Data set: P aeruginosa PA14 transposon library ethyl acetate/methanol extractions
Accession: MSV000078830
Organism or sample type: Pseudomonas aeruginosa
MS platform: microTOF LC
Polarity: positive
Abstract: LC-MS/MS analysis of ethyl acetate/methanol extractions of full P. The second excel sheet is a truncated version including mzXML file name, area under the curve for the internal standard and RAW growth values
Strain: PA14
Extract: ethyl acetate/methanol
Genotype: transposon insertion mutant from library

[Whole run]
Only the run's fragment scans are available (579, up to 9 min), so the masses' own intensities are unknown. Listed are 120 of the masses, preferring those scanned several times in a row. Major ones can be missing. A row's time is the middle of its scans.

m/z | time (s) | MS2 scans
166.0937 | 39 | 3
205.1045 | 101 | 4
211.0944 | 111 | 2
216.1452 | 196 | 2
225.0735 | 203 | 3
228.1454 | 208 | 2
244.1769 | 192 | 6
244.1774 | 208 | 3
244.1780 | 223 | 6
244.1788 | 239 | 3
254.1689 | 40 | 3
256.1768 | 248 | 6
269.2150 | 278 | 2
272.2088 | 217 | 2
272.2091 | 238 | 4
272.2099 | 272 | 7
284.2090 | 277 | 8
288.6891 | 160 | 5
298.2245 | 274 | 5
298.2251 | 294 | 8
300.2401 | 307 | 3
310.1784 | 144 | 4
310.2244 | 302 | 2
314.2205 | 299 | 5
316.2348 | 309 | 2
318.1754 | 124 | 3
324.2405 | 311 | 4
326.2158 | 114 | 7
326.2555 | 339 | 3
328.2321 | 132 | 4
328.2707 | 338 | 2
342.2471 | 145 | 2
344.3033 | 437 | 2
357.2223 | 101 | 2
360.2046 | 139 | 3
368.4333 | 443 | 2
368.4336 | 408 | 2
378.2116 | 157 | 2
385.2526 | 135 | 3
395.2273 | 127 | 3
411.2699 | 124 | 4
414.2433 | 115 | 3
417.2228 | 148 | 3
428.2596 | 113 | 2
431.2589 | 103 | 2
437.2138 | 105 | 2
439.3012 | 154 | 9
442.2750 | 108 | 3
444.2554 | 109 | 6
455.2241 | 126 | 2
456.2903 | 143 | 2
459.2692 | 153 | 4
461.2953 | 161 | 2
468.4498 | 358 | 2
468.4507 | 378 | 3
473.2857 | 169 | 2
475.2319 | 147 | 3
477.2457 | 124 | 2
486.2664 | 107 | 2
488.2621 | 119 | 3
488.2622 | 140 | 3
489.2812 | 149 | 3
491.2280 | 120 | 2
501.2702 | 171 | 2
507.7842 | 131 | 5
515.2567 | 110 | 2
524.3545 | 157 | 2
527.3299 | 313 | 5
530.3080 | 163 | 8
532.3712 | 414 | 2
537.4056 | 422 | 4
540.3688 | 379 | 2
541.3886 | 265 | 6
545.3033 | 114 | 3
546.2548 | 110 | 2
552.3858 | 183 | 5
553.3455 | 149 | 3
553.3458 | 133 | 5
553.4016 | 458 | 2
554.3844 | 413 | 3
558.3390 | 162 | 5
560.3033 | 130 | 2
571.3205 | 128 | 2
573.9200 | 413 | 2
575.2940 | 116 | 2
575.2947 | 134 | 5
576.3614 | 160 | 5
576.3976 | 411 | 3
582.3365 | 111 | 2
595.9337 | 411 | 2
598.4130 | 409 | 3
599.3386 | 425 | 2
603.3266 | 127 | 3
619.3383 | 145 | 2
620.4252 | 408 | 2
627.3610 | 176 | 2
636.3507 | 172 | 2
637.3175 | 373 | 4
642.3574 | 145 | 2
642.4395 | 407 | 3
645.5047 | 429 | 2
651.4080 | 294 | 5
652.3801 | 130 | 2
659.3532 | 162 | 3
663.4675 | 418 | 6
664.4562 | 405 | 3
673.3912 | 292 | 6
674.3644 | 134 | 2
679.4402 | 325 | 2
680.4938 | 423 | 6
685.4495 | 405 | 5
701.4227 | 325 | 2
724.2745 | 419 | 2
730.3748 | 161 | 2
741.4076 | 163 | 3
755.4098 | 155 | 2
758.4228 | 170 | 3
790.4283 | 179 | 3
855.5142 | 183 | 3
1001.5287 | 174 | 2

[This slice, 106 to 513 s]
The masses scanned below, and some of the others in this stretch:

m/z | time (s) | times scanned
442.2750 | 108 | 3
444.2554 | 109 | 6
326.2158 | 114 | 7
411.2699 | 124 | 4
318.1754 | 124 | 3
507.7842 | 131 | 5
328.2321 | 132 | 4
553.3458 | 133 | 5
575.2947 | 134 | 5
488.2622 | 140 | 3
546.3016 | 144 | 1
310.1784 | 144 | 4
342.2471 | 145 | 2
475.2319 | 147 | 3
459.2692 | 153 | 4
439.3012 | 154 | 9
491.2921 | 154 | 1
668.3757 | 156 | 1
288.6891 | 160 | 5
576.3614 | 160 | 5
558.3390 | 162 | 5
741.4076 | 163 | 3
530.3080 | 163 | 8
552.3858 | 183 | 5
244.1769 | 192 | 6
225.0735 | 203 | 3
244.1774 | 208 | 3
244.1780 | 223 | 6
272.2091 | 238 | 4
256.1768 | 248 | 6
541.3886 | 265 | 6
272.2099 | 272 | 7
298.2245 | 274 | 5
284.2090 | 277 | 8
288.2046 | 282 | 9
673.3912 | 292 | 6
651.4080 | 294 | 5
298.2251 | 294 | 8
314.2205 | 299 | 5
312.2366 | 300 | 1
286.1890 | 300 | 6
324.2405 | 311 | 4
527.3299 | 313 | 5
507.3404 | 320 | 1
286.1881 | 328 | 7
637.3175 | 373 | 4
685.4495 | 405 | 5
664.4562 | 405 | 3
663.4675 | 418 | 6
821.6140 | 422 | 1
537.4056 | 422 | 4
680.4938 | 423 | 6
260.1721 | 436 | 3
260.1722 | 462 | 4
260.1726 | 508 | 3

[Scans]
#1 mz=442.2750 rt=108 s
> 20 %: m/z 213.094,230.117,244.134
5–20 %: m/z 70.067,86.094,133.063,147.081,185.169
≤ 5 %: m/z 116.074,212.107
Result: Best ion formula, uncertain: C25H36N3O4+. The call may need more than this one scan. (p = 0.58).
Peaks: m/z 70.067 C4H8N+ | m/z 147.081 C10H11O+ | m/z 212.107 C14H14NO+ | m/z 230.117 C14H16NO2+ | m/z 244.134 C15H18NO2+

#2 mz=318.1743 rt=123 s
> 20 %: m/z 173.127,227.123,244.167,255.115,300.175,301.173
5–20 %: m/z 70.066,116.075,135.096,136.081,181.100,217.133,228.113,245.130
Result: Best ion formula, uncertain: C18H24NO4+. A better scan would help confirm this. Some main peaks are unassigned, so the spectrum may be mixed.

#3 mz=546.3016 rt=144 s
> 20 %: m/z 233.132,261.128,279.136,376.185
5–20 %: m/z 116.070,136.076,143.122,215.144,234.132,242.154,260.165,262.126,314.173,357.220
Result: [M+H]+ of C27H39N5O7; a weak lead is CC(N)C(=O)NC(C(=O)N1CCCC1C(=O)NC(Cc1ccc(O)cc1)C(=O)N1CCCC1C(=O)O)C(C)C or something close to it. (p = 0.52). Class: Polypeptides.
Peaks: m/z 116.070 C5H10NO2+ | m/z 136.076 C8H10NO+ | m/z 215.144 C15H19O+ | m/z 233.132 C18H17+ | m/z 234.132 C10H20NO5+ | m/z 242.154 C16H20NO+ | m/z 260.165 C16H22NO2+ | m/z 261.128 C19H17O+ | m/z 262.126 C11H20NO6+
Structure candidates for C27H39N5O7 [M+H]+, most likely first: CC(N)C(=O)NC(C(=O)N1CCCC1C(=O)NC(Cc1ccc(O)cc1)C(=O)N1CCCC1C(=O)O)C(C)C, p=33% | something else, p=67%

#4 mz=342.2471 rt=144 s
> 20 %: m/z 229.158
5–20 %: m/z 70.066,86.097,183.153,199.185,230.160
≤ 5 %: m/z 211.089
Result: Best ion formula, uncertain: C22H32NO2+. A better scan would help confirm this. (p = 0.68).
Peaks: m/z 70.066 C4H8N+ | m/z 86.097 C5H12N+ | m/z 229.158 C16H21O+

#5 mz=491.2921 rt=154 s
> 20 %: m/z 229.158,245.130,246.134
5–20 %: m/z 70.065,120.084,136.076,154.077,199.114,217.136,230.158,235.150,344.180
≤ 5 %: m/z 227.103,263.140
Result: C25H39N4O6+; most likely C25H38N4O6 as [M+H]+. No structure assigned. (p = 0.89).
Peaks: m/z 70.065 C4H8N+ | m/z 136.076 C8H10NO+ | m/z 199.114 C14H15O+ | m/z 217.136 C13H17N2O+ | m/z 227.103 C10H15N2O4+ | m/z 229.158 C16H21O+ | m/z 235.150 C18H19+ | m/z 263.140 C14H19N2O3+
Structure candidates for C25H38N4O6 [M+H]+, most likely first: tyrosyl-l-valyl-l-prolyl-l-leucine, CC(C)CC(NC(=O)C1CCCN1C(=O)C(NC(=O)C(N)Cc1ccc(O)cc1)C(C)C)C(=O)O, p=36% | CCC(C)C(NC(=O)C1CCCN1C(=O)C(NC(=O)C(N)Cc1ccc(O)cc1)C(C)C)C(=O)O (in silico), p=10% | something else, p=54%

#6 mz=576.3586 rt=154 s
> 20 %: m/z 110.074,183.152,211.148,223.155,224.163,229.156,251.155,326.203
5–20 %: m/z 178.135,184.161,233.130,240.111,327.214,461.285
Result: C28H46N7O6+; most likely C28H45N7O6 as [M+H]+. No structure assigned. (p = 0.94). Class: Polypeptides.
Peaks: m/z 178.135 C10H16N3+ | m/z 211.148 C16H19+ | m/z 229.156 C11H21N2O3+ | m/z 251.155 C17H19N2+ | m/z 326.203 C11H28N5O6+

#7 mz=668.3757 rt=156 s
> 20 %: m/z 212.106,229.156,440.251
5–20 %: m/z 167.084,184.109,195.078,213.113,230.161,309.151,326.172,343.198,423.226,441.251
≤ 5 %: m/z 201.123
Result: Best ion formula, uncertain: C29H50N9O9+. (p = 0.81).
Peaks: m/z 167.084 C13H11+ | m/z 184.109 C8H14N3O2+ | m/z 195.078 C9H11N2O3+ | m/z 201.123 C9H17N2O3+ | m/z 212.106 C14H14NO+ | m/z 229.156 C11H21N2O3+

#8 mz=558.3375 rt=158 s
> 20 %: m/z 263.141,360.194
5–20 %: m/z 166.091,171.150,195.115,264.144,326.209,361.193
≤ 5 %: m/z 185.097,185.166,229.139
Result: Best ion formula, uncertain: C28H44N7O5+. Another ion of the same compound would help confirm this. (p = 0.70).
Peaks: m/z 171.150 C9H19N2O+ | m/z 185.097 C13H13O+ | m/z 185.166 C10H21N2O+ | m/z 229.139 C8H17N6O2+ | m/z 360.194 C19H26N3O4+

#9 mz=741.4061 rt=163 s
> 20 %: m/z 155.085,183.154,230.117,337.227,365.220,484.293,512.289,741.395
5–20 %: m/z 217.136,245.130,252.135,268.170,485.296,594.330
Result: [M+H]+ of C36H52N8O9; a weak lead is CCC(C)C(NC(=O)C1CCCN1C(=O)CNC(=O)C1CCCN1C(=O)C(N)Cc1ccccc1)C(=O)N1CCCC1C(=O)NC(CC(N)=O)C(=O)O or something close to it. (p = 0.53).
Peaks: m/z 155.085 C12H11+ | m/z 252.135 C12H18N3O3+ | m/z 741.395 C36H53N8O9+ (precursor)

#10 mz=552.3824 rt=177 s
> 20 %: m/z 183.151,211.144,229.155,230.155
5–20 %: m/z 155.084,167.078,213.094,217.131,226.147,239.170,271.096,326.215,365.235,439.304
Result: C28H50N5O6+; most likely C28H49N5O6 as [M+H]+. No structure assigned. A better scan would help confirm this. (p = 0.79).
Peaks: m/z 155.084 C12H11+ | m/z 183.151 C10H19N2O+ | m/z 211.144 C11H19N2O2+ | m/z 217.131 C8H17N4O3+ | m/z 229.155 C11H21N2O3+ | m/z 230.155 C15H20NO+ | m/z 239.170 C8H23N4O4+
Structure candidates for C28H49N5O6 [M+H]+, most likely first: CC(C)CC(N)C(=O)N1CCCC1C(=O)NC(CC(C)C)C(=O)N1CCCC1C(=O)NC(CC(C)C)C(=O)O, p=8% | CCC(C)C(N)C(=O)N1CCCC1C(=O)NC(C(=O)N1CCCC1C(=O)NC(C(=O)O)C(C)CC)C(C)CC (in silico), p=3% | something else, p=89%

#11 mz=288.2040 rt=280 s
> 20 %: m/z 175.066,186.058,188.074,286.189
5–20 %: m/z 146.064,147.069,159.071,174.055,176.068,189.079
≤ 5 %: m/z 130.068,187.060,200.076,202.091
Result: Probably not a sample metabolite as such: magnesium adduct ion, MgC14H29N2ONa+. (p = 0.58)

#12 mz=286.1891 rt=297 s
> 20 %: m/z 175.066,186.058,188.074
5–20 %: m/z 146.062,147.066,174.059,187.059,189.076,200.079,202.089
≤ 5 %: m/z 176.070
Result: Probably not a sample metabolite as such: calcium adduct ion, CaC17H28N+. A better scan would help confirm this. (p = 0.69)

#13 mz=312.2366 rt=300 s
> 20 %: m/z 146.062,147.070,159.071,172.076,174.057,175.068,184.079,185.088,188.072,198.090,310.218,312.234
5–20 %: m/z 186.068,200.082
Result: Best ion formula, uncertain: C21H30NO+. A better scan would help confirm this. Some main peaks are unassigned, so the spectrum may be mixed.

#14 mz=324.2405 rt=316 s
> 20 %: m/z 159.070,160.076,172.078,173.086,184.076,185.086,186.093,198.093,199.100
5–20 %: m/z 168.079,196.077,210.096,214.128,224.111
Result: Probably not a sample metabolite as such: calcium adduct ion, CaC17H36N2O+. (p = 0.70)

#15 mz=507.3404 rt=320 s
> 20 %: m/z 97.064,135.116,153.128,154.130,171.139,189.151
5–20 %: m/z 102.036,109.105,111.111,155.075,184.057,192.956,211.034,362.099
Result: Best ion formula, uncertain: C26H49O9+. What was isolated is the M+2 isotope of that ion. (p = 0.60)

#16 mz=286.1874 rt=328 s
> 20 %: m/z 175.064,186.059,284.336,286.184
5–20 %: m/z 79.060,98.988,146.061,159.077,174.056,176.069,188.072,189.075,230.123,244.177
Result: Probably not a sample metabolite as such: calcium adduct ion, CaC17H28N+. A better scan would help confirm this. (p = 0.67)

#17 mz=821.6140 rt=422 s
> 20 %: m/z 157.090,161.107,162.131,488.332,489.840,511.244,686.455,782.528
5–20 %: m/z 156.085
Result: Best ion formula, uncertain: C48H86O8P+. A better scan would help confirm this.

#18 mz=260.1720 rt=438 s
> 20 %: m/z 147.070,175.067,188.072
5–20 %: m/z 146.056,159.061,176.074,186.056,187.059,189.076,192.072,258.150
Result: Probably not a sample metabolite as such: calcium adduct ion, CaC15H26N+. A better scan would help confirm this. (p = 0.51)

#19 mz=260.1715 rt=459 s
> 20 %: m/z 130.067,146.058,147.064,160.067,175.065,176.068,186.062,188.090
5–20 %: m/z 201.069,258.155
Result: Probably not a sample metabolite as such: calcium adduct ion, CaC15H26N+. A better scan would help confirm this. (p = 0.65)

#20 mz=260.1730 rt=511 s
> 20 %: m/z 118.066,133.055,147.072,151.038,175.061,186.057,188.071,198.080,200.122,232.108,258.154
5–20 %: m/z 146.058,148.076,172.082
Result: Probably not a sample metabolite as such: calcium adduct ion, CaC15H26N+. A better scan would help confirm this. (p = 0.55)

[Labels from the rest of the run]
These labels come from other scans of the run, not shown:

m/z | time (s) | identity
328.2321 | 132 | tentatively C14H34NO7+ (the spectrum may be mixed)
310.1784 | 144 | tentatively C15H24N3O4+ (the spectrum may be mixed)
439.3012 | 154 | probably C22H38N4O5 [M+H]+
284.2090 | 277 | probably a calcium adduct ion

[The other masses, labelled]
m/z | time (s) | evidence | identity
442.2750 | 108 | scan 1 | tentatively C25H36N3O4+
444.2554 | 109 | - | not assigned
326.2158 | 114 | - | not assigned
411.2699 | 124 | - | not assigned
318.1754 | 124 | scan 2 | tentatively C18H24NO4+ (the spectrum may be mixed)
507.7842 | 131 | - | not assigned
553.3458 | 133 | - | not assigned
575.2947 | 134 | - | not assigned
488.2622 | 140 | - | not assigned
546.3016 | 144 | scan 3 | tentatively CC(N)C(=O)NC(C(=O)N1CCCC1C(=O)NC(Cc1ccc(O)cc1)C(=O)N1CCCC1C(=O)O)C(C)C or an isomer, C27H39N5O7 [M+H]+
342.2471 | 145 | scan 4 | tentatively C22H32NO2+
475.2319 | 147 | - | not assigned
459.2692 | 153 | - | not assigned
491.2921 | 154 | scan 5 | probably C25H38N4O6 [M+H]+
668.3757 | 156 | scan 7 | tentatively C29H50N9O9+
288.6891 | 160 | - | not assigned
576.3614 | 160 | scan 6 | probably C28H45N7O6 [M+H]+
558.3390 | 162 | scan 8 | tentatively C28H44N7O5+
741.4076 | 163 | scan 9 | tentatively CCC(C)C(NC(=O)C1CCCN1C(=O)CNC(=O)C1CCCN1C(=O)C(N)Cc1ccccc1)C(=O)N1CCCC1C(=O)NC(CC(N)=O)C(=O)O or an isomer, C36H52N8O9 [M+H]+
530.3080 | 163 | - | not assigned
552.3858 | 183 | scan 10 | probably C28H49N5O6 [M+H]+
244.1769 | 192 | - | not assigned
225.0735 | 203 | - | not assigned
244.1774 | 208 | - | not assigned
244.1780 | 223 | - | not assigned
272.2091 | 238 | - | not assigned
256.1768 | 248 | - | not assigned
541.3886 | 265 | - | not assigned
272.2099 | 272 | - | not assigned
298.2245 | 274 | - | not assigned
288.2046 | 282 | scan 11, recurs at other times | probably a magnesium adduct ion (perhaps background, or a peak's tail)
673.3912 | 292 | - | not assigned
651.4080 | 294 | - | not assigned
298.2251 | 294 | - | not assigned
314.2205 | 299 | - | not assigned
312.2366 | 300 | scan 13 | tentatively C21H30NO+ (the spectrum may be mixed)
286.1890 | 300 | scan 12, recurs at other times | probably a calcium adduct ion (perhaps background, or a peak's tail)
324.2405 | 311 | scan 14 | probably a calcium adduct ion
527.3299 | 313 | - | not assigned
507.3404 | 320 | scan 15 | perhaps an isotope peak of C26H49O9+
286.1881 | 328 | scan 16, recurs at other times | probably a calcium adduct ion (perhaps background, or a peak's tail)
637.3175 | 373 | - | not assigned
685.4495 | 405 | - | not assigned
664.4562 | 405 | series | likely a PEG-type polymer or detergent, in a series 44.026 Da apart in neutral mass
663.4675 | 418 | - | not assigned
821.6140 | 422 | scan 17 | tentatively C48H86O8P+
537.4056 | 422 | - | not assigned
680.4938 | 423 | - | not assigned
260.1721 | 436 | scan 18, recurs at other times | probably a calcium adduct ion (perhaps background, or a peak's tail)
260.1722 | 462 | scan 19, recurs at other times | probably a calcium adduct ion (perhaps background, or a peak's tail)
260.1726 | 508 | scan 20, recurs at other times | probably a calcium adduct ion (perhaps background, or a peak's tail)